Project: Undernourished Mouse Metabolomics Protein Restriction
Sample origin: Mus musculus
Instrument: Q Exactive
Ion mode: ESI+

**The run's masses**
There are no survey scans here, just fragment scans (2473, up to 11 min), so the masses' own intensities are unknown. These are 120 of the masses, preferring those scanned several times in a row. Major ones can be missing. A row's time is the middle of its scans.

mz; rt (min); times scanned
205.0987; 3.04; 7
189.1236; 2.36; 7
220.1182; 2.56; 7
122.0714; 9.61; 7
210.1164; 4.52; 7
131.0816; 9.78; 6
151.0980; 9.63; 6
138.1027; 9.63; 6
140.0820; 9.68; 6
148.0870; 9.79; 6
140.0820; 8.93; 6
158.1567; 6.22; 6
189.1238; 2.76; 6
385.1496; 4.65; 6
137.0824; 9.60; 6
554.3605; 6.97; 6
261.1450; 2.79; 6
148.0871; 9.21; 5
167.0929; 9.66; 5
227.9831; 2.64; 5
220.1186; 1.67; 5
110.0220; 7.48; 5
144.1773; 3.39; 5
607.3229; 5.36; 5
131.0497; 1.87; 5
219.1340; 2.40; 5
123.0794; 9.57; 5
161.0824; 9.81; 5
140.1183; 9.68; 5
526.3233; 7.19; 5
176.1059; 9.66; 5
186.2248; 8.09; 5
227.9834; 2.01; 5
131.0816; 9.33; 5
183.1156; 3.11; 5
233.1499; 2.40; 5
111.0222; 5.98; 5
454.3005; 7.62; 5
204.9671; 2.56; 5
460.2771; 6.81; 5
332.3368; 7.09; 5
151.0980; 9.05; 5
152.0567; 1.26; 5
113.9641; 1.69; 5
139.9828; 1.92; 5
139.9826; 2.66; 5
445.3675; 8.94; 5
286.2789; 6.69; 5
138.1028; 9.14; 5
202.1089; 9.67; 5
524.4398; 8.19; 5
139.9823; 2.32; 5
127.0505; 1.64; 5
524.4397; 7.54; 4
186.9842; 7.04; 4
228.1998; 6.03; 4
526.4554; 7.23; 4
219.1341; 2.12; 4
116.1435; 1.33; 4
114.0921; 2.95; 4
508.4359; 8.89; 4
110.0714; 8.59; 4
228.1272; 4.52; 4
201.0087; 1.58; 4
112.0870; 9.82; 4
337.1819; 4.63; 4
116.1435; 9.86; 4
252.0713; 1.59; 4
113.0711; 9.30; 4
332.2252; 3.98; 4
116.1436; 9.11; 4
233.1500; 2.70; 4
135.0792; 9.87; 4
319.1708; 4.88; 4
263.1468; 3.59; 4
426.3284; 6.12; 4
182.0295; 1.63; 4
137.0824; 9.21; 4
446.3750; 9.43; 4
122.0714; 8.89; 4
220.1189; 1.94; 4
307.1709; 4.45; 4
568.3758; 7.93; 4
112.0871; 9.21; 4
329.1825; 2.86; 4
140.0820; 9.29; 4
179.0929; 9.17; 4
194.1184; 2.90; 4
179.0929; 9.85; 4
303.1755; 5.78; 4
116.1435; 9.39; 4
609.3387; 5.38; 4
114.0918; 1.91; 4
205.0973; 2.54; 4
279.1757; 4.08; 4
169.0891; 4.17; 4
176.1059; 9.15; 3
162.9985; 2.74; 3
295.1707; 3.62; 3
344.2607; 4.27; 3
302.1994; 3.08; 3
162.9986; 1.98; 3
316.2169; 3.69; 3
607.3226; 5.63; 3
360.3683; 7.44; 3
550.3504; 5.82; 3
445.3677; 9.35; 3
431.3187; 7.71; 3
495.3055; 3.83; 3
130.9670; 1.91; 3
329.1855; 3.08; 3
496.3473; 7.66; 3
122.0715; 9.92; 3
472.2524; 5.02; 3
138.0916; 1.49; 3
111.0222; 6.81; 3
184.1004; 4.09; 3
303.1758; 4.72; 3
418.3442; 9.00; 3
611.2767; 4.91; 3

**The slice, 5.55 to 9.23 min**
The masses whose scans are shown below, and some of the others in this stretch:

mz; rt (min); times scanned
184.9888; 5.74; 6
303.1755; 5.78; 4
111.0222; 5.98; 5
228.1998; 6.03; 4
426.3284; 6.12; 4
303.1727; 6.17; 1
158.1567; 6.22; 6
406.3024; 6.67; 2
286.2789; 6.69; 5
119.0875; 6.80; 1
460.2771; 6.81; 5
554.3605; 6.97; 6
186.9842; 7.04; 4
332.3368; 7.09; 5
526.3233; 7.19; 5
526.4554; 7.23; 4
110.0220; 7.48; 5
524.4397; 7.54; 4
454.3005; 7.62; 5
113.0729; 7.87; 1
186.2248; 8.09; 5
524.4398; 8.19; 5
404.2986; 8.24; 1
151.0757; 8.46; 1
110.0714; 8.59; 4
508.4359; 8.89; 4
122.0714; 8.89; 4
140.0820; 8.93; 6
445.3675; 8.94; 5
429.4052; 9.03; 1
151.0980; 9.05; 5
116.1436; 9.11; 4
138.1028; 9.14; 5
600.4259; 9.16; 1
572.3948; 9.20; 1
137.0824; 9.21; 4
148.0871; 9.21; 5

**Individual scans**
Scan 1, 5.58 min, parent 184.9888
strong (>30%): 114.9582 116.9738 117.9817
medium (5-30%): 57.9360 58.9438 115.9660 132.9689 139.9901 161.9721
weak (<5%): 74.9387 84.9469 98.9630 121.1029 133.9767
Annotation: Reads as inorganic or metal-containing ion. Estimated probability 0.80.

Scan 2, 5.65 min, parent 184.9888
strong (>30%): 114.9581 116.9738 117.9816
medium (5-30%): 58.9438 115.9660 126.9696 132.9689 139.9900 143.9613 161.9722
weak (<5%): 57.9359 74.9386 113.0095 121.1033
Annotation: Reads as inorganic or metal-containing ion. Estimated probability 0.80.

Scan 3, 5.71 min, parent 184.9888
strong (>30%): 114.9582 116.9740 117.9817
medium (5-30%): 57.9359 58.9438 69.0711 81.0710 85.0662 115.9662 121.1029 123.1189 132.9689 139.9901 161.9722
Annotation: Reads as inorganic or metal-containing ion. This scan alone may not settle the call. Estimated probability 0.78.

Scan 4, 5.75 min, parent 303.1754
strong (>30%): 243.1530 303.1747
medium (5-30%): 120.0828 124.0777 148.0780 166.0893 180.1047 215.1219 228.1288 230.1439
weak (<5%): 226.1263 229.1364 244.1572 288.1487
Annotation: Neutral losses: C2H4O2 to 243.1530. Ranked ion formulas (unconfirmed): C14H27N2O3S+ 0.30. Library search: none.

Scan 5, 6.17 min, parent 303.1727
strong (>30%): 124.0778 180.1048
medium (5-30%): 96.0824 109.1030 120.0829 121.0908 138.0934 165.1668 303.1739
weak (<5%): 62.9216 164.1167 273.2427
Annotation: Tentative composition C22H23O+. Possibly formed in the source. Some main peaks are unassigned, so the spectrum may be mixed.

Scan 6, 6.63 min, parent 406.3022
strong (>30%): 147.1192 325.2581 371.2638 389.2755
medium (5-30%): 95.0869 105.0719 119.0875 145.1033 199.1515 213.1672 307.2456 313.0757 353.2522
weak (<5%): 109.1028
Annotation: Neutral losses: NH3 to 389.2755, H2O + NH3 to 371.2638. No confident formula. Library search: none.

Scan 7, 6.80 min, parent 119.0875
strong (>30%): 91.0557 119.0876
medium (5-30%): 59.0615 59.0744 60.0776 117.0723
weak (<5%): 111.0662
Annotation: Neutral losses: C2H4 to 91.0557. No confident formula. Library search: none.

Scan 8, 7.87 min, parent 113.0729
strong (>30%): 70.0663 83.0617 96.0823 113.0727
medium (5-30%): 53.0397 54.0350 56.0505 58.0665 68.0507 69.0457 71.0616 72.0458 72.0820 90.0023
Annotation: Neutral losses: CH2O to 83.0617, HNCO to 70.0663, CH3NO to 68.0507. No confident formula. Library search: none.

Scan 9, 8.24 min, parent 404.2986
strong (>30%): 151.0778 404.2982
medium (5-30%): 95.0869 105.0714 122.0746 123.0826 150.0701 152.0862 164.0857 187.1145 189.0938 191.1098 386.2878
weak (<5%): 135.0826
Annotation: Tentative composition C19H43NNaO6+. Another ion of the same compound would help confirm this. Some main peaks are unassigned, so the spectrum may be mixed.

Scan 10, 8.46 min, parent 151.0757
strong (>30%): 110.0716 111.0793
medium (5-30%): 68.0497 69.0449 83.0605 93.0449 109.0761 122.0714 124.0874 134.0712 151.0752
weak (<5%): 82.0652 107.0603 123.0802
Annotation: Ion formula C9H11O2+; adduct and structure open. Possibly formed in the source.

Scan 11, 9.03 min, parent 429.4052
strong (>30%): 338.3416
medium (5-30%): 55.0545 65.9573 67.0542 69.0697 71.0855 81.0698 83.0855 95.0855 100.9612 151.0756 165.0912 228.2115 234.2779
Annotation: Tentative composition C25H53N2O3+. Estimated probability 0.68.
Fragment ions:
- 55.0545 C4H7+
- 67.0542 C5H7+
- 69.0697 C5H9+
- 71.0855 C5H11+
- 81.0698 C6H9+
- 83.0855 C6H11+
- 95.0855 C7H11+
- 151.0756 C9H11O2+
- 165.0912 C10H13O2+
- 338.3416 C22H44NO+

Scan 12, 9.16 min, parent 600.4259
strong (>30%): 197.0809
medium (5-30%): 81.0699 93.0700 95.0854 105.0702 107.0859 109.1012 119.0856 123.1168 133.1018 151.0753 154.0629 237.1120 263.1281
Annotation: Tentative composition C36H58NO6+. Estimated probability 0.69.
Fragment ions:
- 81.0699 C6H9+
- 93.0700 C7H9+
- 95.0854 C7H11+
- 105.0702 C8H9+
- 107.0859 C8H11+
- 109.1012 C8H13+
- 119.0856 C9H11+
- 123.1168 C9H15+
- 133.1018 C10H13+
- 151.0753 C9H11O2+
- 197.0809 C10H13O4+
- 237.1120 C13H17O4+
- 263.1281 C15H19O4+

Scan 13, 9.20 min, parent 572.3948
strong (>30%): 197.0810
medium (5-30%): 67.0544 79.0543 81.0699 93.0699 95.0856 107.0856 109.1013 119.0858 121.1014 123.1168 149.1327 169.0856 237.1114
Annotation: Ion C34H54NO6+, likely [M+NH4]+ of C34H50O6; structure open. Estimated probability 0.83.
Fragment ions:
- 67.0544 C5H7+
- 79.0543 C6H7+
- 81.0699 C6H9+
- 93.0699 C7H9+
- 95.0856 C7H11+
- 107.0856 C8H11+
- 109.1013 C8H13+
- 119.0858 C9H11+
- 121.1014 C9H13+
- 123.1168 C9H15+
- 149.1327 C11H17+
- 169.0856 C9H13O3+
- 197.0810 C10H13O4+
- 237.1114 C13H17O4+

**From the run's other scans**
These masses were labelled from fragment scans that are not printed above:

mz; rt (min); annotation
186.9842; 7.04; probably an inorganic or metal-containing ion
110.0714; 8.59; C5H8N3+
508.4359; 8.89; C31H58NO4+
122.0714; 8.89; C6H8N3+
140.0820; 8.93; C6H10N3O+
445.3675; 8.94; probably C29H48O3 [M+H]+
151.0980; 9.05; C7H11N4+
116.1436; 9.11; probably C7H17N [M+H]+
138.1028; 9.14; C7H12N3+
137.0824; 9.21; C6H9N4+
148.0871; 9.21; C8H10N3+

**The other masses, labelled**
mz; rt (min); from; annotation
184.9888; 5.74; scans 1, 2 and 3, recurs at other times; probably an inorganic or metal-containing ion (perhaps background, or a peak's tail)
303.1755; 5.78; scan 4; unknown
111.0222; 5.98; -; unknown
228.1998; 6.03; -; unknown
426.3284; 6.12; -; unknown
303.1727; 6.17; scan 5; tentatively C22H23O+ (the spectrum may be mixed)
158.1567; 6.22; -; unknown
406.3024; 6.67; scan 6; unknown
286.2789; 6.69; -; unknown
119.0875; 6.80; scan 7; unknown
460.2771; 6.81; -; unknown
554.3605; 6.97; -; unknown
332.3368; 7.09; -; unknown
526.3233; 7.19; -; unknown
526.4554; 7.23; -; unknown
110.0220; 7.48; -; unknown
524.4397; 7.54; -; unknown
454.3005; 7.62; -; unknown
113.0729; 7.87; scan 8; unknown
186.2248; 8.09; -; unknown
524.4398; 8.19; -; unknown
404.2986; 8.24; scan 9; tentatively C19H43NNaO6+ (the spectrum may be mixed)
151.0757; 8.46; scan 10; probably C9H11O2+
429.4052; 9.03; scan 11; tentatively C25H53N2O3+
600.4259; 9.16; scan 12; tentatively C36H58NO6+
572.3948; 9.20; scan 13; probably C34H50O6 [M+NH4]+